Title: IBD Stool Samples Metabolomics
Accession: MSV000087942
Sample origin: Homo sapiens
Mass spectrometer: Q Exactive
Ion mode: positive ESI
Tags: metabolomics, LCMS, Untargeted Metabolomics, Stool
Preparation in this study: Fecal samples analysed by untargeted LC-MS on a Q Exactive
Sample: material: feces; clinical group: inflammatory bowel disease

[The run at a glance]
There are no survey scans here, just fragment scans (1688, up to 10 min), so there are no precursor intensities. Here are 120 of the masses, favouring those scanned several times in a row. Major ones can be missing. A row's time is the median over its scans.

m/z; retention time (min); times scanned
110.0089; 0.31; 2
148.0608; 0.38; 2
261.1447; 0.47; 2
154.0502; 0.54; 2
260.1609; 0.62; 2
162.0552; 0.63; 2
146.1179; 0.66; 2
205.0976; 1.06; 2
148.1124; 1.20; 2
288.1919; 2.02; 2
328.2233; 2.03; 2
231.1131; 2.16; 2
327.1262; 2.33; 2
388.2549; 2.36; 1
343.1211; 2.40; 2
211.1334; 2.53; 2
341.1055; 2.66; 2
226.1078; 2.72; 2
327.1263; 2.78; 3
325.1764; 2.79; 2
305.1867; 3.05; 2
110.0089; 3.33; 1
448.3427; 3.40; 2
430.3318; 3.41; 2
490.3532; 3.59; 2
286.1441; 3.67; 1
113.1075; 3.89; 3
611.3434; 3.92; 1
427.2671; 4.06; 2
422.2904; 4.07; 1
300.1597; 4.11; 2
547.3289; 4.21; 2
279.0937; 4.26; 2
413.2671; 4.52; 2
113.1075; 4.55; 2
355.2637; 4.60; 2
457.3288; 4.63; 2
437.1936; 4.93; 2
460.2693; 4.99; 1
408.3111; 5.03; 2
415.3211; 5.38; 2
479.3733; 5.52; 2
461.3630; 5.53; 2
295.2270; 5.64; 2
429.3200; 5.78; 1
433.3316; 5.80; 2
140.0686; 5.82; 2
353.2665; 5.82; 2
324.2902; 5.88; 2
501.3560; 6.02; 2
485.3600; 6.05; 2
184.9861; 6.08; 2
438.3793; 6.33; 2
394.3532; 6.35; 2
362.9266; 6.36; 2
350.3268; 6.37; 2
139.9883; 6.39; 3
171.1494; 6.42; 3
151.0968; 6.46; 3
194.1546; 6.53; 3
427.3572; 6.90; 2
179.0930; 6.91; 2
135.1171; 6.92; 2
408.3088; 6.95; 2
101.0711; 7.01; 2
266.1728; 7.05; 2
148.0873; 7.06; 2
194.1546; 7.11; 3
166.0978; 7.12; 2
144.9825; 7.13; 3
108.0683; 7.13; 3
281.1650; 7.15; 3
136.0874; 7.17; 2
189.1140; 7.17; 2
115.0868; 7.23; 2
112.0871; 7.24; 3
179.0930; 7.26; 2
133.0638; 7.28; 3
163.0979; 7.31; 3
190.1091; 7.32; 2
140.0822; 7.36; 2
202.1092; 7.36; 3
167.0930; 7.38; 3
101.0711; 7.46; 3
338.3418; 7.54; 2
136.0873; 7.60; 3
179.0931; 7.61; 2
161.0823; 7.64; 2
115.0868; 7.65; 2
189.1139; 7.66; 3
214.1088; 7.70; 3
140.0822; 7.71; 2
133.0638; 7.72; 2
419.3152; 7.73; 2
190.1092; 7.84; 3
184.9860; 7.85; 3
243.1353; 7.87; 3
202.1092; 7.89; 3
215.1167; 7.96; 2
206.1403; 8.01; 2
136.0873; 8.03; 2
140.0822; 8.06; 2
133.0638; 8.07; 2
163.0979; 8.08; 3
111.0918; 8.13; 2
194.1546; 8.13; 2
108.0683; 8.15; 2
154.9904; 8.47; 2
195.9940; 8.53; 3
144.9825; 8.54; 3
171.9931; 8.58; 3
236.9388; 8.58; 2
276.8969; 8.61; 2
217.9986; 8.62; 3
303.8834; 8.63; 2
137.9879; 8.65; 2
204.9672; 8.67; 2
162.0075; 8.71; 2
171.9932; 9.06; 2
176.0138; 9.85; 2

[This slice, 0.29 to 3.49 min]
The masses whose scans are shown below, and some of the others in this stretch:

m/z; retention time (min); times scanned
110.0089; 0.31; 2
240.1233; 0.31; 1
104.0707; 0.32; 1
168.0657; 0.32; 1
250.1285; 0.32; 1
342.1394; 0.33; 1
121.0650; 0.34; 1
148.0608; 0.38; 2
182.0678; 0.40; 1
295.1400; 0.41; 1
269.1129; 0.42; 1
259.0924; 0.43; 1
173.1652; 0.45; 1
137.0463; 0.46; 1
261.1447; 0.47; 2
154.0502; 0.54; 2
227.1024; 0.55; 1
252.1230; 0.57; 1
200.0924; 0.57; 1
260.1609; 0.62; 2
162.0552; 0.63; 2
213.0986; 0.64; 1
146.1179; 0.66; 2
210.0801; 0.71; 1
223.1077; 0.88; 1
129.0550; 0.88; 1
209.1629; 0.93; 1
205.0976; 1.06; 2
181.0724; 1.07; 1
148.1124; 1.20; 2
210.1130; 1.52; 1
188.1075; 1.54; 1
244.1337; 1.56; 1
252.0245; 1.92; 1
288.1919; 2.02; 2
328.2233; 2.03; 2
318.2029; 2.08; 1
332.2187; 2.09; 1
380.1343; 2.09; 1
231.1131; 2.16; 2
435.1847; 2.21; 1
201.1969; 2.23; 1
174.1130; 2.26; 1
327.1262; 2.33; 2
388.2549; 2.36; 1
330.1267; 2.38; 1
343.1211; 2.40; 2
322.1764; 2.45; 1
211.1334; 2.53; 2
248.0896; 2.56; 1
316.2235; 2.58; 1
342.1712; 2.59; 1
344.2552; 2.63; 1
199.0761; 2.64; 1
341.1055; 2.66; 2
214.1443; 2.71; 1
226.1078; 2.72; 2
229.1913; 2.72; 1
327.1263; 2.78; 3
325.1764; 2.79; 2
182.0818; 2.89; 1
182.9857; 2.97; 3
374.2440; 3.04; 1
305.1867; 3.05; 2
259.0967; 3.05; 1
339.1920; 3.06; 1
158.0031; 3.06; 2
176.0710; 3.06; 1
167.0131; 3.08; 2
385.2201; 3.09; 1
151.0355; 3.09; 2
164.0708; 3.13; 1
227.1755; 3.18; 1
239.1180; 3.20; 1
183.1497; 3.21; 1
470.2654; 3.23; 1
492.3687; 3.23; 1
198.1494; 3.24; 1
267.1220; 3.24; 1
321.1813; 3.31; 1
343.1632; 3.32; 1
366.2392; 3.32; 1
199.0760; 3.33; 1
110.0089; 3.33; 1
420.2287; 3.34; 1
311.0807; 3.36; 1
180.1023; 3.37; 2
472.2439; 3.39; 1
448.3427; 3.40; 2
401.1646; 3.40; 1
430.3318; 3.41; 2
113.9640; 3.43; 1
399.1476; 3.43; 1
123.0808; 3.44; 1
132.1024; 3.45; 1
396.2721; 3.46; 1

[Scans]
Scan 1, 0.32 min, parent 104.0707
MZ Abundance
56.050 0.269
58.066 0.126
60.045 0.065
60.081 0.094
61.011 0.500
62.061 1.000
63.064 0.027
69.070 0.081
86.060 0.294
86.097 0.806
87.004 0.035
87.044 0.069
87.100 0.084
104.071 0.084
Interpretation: Likely N-(2-Hydroxyethyl)acetamide, CC(=O)NCCO (C4H9NO2, [M+H]+). Confidence 0.72.
Fragment ions:
  104.071 precursor
  87.044 C4H7O2+ loss of NH3
  86.060 C4H8NO+ loss of H2O
  62.061 C2H8NO+ loss of C2H2O
  60.081 C3H10N+ loss of CO2
  60.045 C2H6NO+ loss of C2H4O
  58.066 C3H8N+ loss of CH2O2
  56.050 C3H6N+ loss of CH4O2
Candidates for C4H9NO2 [M+H]+, with the chance of each:
  N-(2-Hydroxyethyl)acetamide, CC(=O)NCCO (0.72)
  2-aminoethyl Acetate, CC(=O)OCCN (0.04)
  not listed (0.24)

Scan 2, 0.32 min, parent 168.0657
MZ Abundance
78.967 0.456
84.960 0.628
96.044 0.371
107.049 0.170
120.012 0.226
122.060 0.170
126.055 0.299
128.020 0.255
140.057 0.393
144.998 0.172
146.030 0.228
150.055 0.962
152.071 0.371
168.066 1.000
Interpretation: The ion is C8H10NO3+. May be an in-source fragment.

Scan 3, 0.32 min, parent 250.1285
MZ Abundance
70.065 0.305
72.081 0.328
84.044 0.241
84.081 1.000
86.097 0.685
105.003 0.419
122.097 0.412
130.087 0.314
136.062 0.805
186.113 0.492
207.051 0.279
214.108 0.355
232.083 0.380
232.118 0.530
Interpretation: The ion is C10H20NO6+. A better scan would help confirm this. Confidence 0.96.
Fragment ions:
  232.118 C10H18NO5+ loss of H2O
  214.108 C10H16NO4+ loss of 2 H2O
  186.113 C9H16NO3+ loss of CH2O2 + H2O
  130.087 C6H12NO2+ loss of C4H8O4
  122.097 C8H12N+
  86.097 C5H12N+ loss of C5H8O6
  84.081 C5H10N+ loss of C5H10O6
  84.044 C4H6NO+ loss of C6H14O5
  72.081 C4H10N+ loss of C6H10O6
  70.065 C4H8N+ loss of C6H12O6

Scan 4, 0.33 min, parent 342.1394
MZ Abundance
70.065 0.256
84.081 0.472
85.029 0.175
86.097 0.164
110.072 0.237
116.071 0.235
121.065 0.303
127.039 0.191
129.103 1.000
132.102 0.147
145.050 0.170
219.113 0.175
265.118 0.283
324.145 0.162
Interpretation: The ion is C12H24NO10+. A better scan would help confirm this. Confidence 0.91.
Fragment ions:
  145.050 C6H9O4+ loss of C6H15NO6
  127.039 C6H7O3+
  121.065 C8H9O+
  85.029 C4H5O2+

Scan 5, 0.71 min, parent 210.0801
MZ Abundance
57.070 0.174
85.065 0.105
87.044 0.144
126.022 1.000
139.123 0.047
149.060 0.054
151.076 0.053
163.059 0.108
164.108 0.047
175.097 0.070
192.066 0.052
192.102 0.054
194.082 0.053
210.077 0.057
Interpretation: Likely formula C7H15NO4S ([M+H]+, ion C7H16NO4S+). Confidence 0.77.
Fragment ions:
  126.022 C2H8NO3S+ loss of C5H8O
  87.044 C4H7O2+ loss of C3H9NO2S
  85.065 C5H9O+ loss of C2H7NO3S
  57.070 C4H9+ loss of C3H7NO4S

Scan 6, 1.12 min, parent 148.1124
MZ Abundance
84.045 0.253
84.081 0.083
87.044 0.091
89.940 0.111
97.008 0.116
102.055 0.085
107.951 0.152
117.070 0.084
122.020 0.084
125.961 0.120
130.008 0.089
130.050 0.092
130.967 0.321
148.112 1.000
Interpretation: Ion formula probably C10H14N+. May be an in-source fragment.

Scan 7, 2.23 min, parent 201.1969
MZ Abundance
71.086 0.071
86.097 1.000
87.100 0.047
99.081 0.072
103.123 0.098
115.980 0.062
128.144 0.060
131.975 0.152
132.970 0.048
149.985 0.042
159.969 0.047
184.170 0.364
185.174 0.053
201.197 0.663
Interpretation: [M+H]+ of C11H24N2O; a weak lead is N-(5-aminopentyl)hexanamide, CCCCCC(=O)NCCCCCN or something close to it. The candidate was generated in silico. Confidence 0.54. Class: Carboximidic acids and derivatives.
Fragment ions:
  201.197 precursor
  184.170 C11H22NO+ loss of NH3
  128.144 C8H18N+ loss of C3H7NO
  103.123 C5H15N2+ loss of C6H10O
  99.081 C6H11O+ loss of C5H14N2
  86.097 C5H12N+ loss of C6H13NO
  71.086 C5H11+ loss of C6H14N2O

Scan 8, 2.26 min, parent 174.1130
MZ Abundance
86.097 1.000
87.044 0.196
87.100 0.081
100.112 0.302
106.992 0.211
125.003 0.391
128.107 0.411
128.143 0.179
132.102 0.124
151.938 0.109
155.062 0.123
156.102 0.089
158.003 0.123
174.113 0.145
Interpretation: Likely formula C8H15NO3 ([M+H]+, ion C8H16NO3+). Confidence 0.71. Class: Carboxylic acids and derivatives.
Fragment ions:
  174.113 precursor
  156.102 C8H14NO2+ loss of H2O
  132.102 C6H14NO2+ loss of C2H2O
  128.107 C7H14NO+ loss of CH2O2
  100.112 C6H14N+ loss of C2H2O3
  87.044 C4H7O2+ loss of C4H9NO
  86.097 C5H12N+ loss of C3H4O3
Candidates for C8H15NO3 [M+H]+, with the chance of each:
  N-acetyl-l-leucine, CC(=O)NC(CC(C)C)C(=O)O (0.26)
  N-Acetyl-allo-isoleucine, CCC(C)C(NC(C)=O)C(=O)O (0.07)
  N-acetyl-d-norleucine, CCCCC(NC(C)=O)C(=O)O (0.07)
  not listed (0.60)

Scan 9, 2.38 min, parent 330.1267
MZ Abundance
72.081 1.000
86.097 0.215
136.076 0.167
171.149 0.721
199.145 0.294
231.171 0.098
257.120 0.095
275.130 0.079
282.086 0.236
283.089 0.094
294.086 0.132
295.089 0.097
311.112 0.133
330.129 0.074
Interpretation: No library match. Formula candidates: C17H20N3O2S+, score 0.57. If right, neutral C17H19N3O2S, [M+H]+. Assuming C17H20N3O2S+: peaks explained: 136.076 C8H10NO+, 86.097 C5H12N+, 72.081 C4H10N+.

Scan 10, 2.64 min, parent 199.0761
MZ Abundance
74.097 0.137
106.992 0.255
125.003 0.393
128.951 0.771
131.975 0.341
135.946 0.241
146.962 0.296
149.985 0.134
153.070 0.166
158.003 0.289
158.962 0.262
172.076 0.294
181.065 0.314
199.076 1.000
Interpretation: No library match. No confident formula. Precursor loses H2O to 181.065, CH2O2 to 153.070. Small ions: 74.097 C4H12N+.

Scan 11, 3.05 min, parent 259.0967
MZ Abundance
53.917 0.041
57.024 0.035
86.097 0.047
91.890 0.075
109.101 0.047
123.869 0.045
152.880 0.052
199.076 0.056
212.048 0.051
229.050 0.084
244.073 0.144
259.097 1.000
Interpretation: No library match. No confident formula. Precursor loses C2H4O2 to 199.076. Small ions: 86.097 C5H12N+.

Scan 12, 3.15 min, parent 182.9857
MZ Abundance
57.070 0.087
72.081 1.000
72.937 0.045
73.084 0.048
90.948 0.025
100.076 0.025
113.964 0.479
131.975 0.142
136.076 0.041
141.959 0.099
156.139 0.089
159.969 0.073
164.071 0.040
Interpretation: Reads as iron adduct ion (FeC5H7N2O2+). Confidence 0.82.

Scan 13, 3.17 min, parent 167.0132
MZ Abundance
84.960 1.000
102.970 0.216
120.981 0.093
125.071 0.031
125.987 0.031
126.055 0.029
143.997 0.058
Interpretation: Likely inorganic or metal-containing ion. Confidence 0.80.

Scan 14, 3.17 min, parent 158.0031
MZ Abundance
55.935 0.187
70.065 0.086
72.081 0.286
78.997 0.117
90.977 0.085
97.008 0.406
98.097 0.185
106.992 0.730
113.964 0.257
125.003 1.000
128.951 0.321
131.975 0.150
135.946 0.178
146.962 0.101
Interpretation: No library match. No confident formula.

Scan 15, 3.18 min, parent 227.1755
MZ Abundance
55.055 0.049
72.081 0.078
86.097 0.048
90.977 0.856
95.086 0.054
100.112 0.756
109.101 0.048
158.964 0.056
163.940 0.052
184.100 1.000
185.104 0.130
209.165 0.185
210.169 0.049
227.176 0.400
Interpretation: Ion formula probably C12H23N2O2+. Much of the strong signal is not assigned to this ion.

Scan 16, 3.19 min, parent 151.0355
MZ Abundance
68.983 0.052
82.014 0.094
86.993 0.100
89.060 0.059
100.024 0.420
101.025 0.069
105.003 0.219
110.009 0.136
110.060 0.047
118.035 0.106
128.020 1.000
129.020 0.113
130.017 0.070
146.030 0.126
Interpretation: Reads as magnesium adduct ion (MgC5H7N2O2+). Confidence 0.79.

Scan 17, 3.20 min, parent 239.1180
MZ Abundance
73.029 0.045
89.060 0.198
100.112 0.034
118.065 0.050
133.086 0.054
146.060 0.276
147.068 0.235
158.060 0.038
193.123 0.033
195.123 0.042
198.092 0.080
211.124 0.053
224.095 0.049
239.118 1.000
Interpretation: Likely formula C15H14N2O ([M+H]+, ion C15H15N2O+). A better scan would help confirm this. Confidence 0.86.
Fragment ions:
  239.118 precursor
  224.095 C14H12N2O+•
  211.124 C14H15N2+ loss of CO
  198.092 C13H12NO+ loss of C2H3N
  158.060 C10H8NO+ loss of C5H7N
  147.068 C9H9NO+•
  146.060 C9H8NO+ loss of C6H7N
  118.065 C8H8N+ loss of C7H7NO
Candidates for C15H14N2O [M+H]+, with the chance of each:
  1-methyl-3-(pyridin-4-ylmethyl)-3H-indol-2-one, CN1C(=O)C(Cc2ccncc2)c2ccccc21 (0.09)
  1-methyl-3-(pyridin-3-ylmethyl)-3H-indol-2-one, CN1C(=O)C(Cc2cccnc2)c2ccccc21 (0.03)
  not listed (0.88)

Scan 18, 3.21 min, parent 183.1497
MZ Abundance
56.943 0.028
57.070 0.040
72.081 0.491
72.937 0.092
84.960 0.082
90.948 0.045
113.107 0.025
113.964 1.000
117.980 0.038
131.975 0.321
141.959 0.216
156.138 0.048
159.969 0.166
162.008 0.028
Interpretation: Likely formula C10H18N2O ([M+H]+, ion C10H19N2O+). Much of the strong signal is not assigned to this ion.

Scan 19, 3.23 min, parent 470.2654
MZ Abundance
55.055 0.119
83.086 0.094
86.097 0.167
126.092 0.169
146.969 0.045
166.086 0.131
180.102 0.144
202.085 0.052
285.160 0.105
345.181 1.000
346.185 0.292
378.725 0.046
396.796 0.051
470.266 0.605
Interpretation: Ion formula probably C26H36N3O5+. May be an in-source fragment. Confidence 0.89.
Fragment ions:
  470.266 precursor
  345.181 C19H25N2O4+ loss of C7H11NO
  285.160 C17H21N2O2+ loss of C9H15NO3
  180.102 C10H14NO2+
  166.086 C9H12NO2+
  126.092 C7H12NO+
  86.097 C5H12N+
  83.086 C6H11+
  55.055 C4H7+

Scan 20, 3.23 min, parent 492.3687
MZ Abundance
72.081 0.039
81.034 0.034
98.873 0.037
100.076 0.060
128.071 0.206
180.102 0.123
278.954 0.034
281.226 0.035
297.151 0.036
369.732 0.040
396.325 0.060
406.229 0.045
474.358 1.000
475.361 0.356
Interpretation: Likely formula C29H49NO5 ([M+H]+, ion C29H50NO5+). Confidence 0.87. Class: Steroids and steroid derivatives.
Fragment ions:
  474.358 C29H48NO4+ loss of H2O
  180.102 C10H14NO2+
  128.071 C6H10NO2+
  100.076 C5H10NO+

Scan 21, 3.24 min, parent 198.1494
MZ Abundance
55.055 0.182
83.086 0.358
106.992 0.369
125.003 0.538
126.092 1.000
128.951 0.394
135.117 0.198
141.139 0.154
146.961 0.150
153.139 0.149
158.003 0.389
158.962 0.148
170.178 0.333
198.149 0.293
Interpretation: Ion formula probably C11H20NO2+. Much of the strong signal is not assigned to this ion.

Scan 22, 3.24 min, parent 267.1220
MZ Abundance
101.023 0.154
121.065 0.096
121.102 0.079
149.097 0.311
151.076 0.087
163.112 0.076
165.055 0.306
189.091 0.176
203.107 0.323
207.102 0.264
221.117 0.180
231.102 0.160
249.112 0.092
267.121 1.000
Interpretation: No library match. No confident formula. Precursor loses 2 H2O to 231.102, CH2O2 to 221.117, C2H4O2 to 207.102, CH2O2 + H2O to 203.107. Small ions: 151.076 C9H11O2+, 149.097 C10H13O+, 121.102 C9H13+, 121.065 C8H9O+, 101.023 C4H5O3+.

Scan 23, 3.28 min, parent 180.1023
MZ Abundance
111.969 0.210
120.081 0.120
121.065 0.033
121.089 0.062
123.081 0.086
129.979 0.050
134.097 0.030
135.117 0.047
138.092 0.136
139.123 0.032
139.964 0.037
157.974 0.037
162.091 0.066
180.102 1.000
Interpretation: The ion is C10H14NO2+. A better scan would help confirm this. Confidence 0.93.
Fragment ions:
  180.102 precursor
  162.091 C10H12NO+ loss of H2O
  138.092 C8H12NO+ loss of C2H2O
  134.097 C9H12N+ loss of CH2O2
  123.081 C8H11O+ loss of C2H3NO
  121.089 C8H11N+•
  121.065 C8H9O+ loss of C2H5NO
  120.081 C8H10N+ loss of C2H4O2
Candidates for C10H13NO2 [M+H]+, with the chance of each:
  XMC, CNC(=O)Oc1cc(C)cc(C)c1 (0.06)
  Xylylcarb, CNC(=O)Oc1ccc(C)c(C)c1 (0.03)
  N-(2,6-dimethylphenyl)-N-hydroxyacetamide, CC(=O)N(O)c1c(C)cccc1C (0.03)
  not listed (0.88)

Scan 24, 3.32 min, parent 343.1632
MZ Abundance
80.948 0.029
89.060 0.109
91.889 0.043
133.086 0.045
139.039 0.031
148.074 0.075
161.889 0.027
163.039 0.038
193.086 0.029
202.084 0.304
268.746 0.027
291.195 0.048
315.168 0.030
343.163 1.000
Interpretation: Likely formula C17H24N2O4 ([M+Na]+, ion C17H24N2NaO4+). Confidence 0.79.
Fragment ions:
  343.163 precursor
  315.168 C16H24N2NaO3+ loss of CO
  202.084 C10H13NNaO2+ loss of C7H11NO2
  193.086 C11H13O3+ loss of C6H11N2NaO
  163.039 C9H7O3+ loss of C8H17N2NaO
  148.074 C7H11NNaO+ loss of C10H13NO3
  139.039 C7H7O3+

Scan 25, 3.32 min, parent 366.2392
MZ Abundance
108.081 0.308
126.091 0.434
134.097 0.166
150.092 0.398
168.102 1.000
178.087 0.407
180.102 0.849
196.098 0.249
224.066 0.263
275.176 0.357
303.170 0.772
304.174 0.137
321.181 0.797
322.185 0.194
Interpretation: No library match. Formula candidates: C19H32N3O4+, score 0.66. If right, neutral C19H31N3O4, [M+H]+. Assuming C19H32N3O4+: fragment formulas: 321.181 C17H25N2O4+, 303.170 C17H23N2O3+, 275.176 C16H23N2O2+, 196.098 C10H14NO3+, 180.102 C10H14NO2+, 178.087 C10H12NO2+, 168.102 C9H14NO2+, 150.092 C9H12NO+, 134.097 C9H12N+, 126.091 C7H12NO+, 108.081 C7H10N+. Precursor loses C2H7N to 321.181, C3H9NO2 to 275.176.

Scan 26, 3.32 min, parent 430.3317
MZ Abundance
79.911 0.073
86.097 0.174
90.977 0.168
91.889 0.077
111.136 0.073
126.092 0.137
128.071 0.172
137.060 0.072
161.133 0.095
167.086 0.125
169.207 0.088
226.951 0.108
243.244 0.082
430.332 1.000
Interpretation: Ion formula probably C27H44NO3+.

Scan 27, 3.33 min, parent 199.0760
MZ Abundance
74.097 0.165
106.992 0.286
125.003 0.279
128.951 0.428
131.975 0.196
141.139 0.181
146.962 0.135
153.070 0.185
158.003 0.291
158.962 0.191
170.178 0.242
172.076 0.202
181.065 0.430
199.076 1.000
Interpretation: Ion formula probably C13H11O2+. The call may need more than this one scan. Much of the strong signal is not assigned to this ion.

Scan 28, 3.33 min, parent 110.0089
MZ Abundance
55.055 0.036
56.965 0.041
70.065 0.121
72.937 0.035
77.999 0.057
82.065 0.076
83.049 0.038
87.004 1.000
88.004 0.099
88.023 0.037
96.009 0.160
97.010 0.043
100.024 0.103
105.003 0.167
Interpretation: Reads as magnesium adduct ion (MgC3H4NO2+). Confidence 0.94.

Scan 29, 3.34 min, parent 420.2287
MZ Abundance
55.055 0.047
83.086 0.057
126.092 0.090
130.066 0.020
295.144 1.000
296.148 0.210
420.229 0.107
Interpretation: Likely formula C25H29N3O3 ([M+H]+, ion C25H30N3O3+). Confidence 0.70.
Fragment ions:
  420.229 precursor
  295.144 C18H19N2O2+ loss of C7H11NO
  126.092 C7H12NO+
  83.086 C6H11+
  55.055 C4H7+

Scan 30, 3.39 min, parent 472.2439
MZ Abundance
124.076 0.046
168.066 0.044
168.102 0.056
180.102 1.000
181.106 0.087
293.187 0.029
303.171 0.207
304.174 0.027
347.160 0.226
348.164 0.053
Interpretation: Ion formula probably C25H34N3O6+. A better scan would help confirm this. Confidence 0.59.
Fragment ions:
  347.160 C18H23N2O5+ loss of C7H11NO
  303.171 C17H23N2O3+ loss of C8H11NO3
  180.102 C10H14NO2+
  168.102 C9H14NO2+
  168.066 C8H10NO3+
  124.076 C7H10NO+

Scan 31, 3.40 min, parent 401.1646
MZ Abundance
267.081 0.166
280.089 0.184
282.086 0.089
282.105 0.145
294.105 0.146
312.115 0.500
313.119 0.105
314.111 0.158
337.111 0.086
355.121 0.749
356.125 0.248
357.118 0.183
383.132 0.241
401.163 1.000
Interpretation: Likely formula C22H25ClN2O3 ([M+H]+, ion C22H26ClN2O3+). Confidence 0.74.
Fragment ions:
  401.163 precursor
  355.121 C20H20ClN2O2+ loss of C2H6O
  337.111 C20H18ClN2O+
  312.115 C19H19ClNO+ loss of C3H7NO2
  294.105 C19H17ClN+ loss of C3H9NO3
  282.105 C18H17ClN+ loss of C4H9NO3
  280.089 C18H15ClN+ loss of C4H11NO3
  267.081 C17H14ClN+•
Candidates for C22H25ClN2O3 [M+H]+, with the chance of each:
  CCOC(=O)N1CCC(C2(O)c3ccc(Cl)cc3CCc3cccnc32)CC1 (0.29)
  CCOC(=O)N1CCC(C2c3ccc(Cl)cc3C(O)Cc3cccnc32)CC1 (0.09)
  CCOC(=O)N1CCC(O)(C2c3ccc(Cl)cc3CCc3cccnc32)CC1 (0.08)
  not listed (0.54)

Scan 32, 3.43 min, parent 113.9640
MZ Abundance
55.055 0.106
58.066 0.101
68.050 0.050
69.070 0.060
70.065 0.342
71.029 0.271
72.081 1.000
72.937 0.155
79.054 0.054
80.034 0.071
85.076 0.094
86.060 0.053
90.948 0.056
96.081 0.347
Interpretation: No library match. No confident formula.

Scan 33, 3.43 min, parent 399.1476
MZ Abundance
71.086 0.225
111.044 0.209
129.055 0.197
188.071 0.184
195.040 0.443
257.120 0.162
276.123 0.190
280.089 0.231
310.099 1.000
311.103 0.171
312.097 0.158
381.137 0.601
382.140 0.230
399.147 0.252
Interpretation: Likely formula C22H23ClN2O3 ([M+H]+, ion C22H24ClN2O3+). Confidence 0.80. Class: Benzazepines.
Fragment ions:
  399.147 precursor
  381.137 C22H22ClN2O2+ loss of H2O
  310.099 C19H17ClNO+ loss of C3H7NO2
  280.089 C18H15ClN+ loss of C4H9NO3
  257.120 C19H15N+•
  188.071 C11H10NO2+
  129.055 C6H9O3+
  111.044 C6H7O2+
  71.086 C5H11+
Candidates for C22H23ClN2O3 [M+H]+, with the chance of each:
  CCOC(=O)N1CCC(=C2c3ccc(Cl)cc3CCc3ccc[n+]([O-])c32)CC1 (0.08)
  CCOC(=O)N1CC=C(C2c3ccc(Cl)cc3C(O)Cc3cccnc32)CC1 (in silico) (0.05)
  CCOC(=O)N1CCC(=C2c3ccc(Cl)cc3C(O)Cc3cccnc32)CC1 (0.04)
  CCOC(=O)N1CC=C(C2c3ccc(Cl)cc3CC(O)c3cccnc32)CC1 (in silico) (0.03)
  not listed (0.80)

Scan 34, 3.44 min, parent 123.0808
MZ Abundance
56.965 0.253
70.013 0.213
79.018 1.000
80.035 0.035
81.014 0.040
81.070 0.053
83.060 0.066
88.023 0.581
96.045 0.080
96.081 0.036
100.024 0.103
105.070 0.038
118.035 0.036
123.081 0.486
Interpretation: Likely formula C8H10O ([M+H]+, ion C8H11O+).

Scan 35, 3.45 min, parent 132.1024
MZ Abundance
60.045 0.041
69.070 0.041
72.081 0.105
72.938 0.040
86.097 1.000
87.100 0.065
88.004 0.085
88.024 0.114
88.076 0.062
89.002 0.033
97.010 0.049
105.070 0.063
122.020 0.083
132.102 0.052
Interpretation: [M+H]+ of C6H13NO2; a weak lead is Leucine, CC(C)CC(N)C(=O)O or something close to it. Confidence 0.68. Class: Carboxylic acids and derivatives.
Fragment ions:
  132.102 precursor
  88.076 C4H10NO+ loss of C2H4O
  86.097 C5H12N+ loss of CH2O2
  72.081 C4H10N+ loss of C2H4O2
  69.070 C5H9+ loss of CH5NO2
  60.045 C2H6NO+ loss of C4H8O

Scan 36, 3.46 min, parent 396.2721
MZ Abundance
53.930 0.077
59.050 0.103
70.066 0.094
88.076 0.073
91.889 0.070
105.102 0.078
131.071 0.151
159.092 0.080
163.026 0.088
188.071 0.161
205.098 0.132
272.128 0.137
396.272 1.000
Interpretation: Ion formula probably C20H39NNaO5+. This ion alone may not settle the call.

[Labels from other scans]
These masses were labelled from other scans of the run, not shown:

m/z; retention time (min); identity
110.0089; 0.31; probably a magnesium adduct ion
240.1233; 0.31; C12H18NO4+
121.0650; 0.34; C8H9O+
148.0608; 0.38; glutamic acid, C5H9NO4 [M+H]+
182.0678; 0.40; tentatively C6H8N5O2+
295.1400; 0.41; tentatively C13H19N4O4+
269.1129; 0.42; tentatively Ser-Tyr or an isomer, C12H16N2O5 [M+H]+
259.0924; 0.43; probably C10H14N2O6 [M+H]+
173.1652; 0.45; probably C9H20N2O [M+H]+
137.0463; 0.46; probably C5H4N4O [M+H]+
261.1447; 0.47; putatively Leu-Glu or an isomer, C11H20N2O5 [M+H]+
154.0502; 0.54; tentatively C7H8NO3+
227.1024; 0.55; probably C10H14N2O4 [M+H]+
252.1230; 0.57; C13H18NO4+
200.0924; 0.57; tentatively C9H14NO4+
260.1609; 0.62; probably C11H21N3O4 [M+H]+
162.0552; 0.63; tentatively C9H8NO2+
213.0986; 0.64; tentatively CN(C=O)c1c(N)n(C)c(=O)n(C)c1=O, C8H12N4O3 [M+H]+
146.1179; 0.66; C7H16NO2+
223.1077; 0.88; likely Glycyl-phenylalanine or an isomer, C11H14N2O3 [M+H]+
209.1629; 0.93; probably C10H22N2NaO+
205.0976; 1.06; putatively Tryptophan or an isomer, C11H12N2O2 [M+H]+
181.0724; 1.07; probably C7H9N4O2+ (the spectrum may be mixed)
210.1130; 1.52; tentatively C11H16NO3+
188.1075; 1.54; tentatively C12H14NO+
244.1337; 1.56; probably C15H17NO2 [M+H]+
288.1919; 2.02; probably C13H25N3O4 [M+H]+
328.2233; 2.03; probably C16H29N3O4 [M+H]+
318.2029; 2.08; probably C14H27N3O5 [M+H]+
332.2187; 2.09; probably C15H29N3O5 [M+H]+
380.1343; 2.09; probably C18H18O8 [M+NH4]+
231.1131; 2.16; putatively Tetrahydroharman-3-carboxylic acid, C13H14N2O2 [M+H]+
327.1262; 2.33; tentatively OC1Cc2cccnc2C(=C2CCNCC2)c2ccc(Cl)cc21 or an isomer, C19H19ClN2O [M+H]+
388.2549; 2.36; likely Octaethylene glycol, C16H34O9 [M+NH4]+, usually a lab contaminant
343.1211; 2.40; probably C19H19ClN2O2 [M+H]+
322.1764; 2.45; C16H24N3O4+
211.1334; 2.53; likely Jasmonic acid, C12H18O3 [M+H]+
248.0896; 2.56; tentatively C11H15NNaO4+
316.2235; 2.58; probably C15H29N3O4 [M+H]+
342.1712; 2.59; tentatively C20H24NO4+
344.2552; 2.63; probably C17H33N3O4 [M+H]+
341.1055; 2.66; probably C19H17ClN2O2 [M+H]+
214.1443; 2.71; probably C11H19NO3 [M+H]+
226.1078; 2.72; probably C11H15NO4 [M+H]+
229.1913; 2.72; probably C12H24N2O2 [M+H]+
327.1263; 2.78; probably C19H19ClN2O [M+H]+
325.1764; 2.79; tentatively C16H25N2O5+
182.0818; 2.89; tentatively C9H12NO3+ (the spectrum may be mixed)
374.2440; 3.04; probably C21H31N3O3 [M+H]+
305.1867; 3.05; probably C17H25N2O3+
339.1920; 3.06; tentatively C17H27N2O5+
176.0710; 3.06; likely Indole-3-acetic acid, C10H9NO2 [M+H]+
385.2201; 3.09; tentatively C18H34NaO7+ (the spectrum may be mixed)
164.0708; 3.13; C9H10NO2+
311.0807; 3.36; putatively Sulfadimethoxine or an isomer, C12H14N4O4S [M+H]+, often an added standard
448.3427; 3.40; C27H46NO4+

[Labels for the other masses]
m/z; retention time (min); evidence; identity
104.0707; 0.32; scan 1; likely N-(2-Hydroxyethyl)acetamide, C4H9NO2 [M+H]+
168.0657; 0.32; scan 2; probably C8H10NO3+
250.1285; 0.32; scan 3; probably C10H20NO6+
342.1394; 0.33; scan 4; probably C12H24NO10+
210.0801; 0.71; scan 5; probably C7H15NO4S [M+H]+
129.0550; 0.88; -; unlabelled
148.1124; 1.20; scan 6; tentatively C10H14N+
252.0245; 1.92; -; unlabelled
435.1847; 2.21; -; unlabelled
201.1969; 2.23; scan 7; tentatively N-(5-aminopentyl)hexanamide or an isomer, C11H24N2O [M+H]+
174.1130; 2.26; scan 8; probably C8H15NO3 [M+H]+
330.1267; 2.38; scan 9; unlabelled
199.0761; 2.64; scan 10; unlabelled
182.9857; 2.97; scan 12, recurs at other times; probably an iron adduct ion (perhaps background, or a peak's tail)
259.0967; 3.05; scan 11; unlabelled
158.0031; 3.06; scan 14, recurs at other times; unlabelled (perhaps background, or a peak's tail)
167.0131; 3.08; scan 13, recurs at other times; probably an inorganic or metal-containing ion (perhaps background, or a peak's tail)
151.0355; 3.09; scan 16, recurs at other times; probably a magnesium adduct ion (perhaps background, or a peak's tail)
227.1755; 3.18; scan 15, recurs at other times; tentatively C12H23N2O2+ (the spectrum may be mixed) (perhaps background, or a peak's tail)
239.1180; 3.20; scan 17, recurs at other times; probably C15H14N2O [M+H]+ (perhaps background, or a peak's tail)
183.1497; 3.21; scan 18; probably C10H18N2O [M+H]+ (the spectrum may be mixed)
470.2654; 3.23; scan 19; tentatively C26H36N3O5+
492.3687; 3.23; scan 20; probably C29H49NO5 [M+H]+
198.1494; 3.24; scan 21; tentatively C11H20NO2+ (the spectrum may be mixed)
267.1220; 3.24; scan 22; unlabelled
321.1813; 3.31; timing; probably [M+H]+ of the molecule that gives 343.1632 (C17H24N2O4)
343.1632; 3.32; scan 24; probably C17H24N2O4 [M+Na]+
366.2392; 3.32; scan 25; unlabelled
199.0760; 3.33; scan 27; tentatively C13H11O2+ (the spectrum may be mixed)
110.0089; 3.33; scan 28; probably a magnesium adduct ion
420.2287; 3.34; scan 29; probably C25H29N3O3 [M+H]+
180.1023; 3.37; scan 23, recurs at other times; probably C10H14NO2+ (perhaps background, or a peak's tail)
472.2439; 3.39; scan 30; tentatively C25H34N3O6+
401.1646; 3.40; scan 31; probably C22H25ClN2O3 [M+H]+
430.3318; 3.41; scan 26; tentatively C27H44NO3+
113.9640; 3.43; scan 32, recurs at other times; unlabelled (perhaps background, or a peak's tail)
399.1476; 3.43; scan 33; probably C22H23ClN2O3 [M+H]+
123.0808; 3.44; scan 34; probably C8H10O [M+H]+
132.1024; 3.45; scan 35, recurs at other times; tentatively Leucine or an isomer, C6H13NO2 [M+H]+ (perhaps background, or a peak's tail)
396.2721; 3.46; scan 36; tentatively C20H39NNaO5+

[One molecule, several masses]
- At 3.32 min, 2 masses probably come from one molecule, C17H24N2O4: 343.1632 [M+Na]+ and 321.1813 [M+H]+.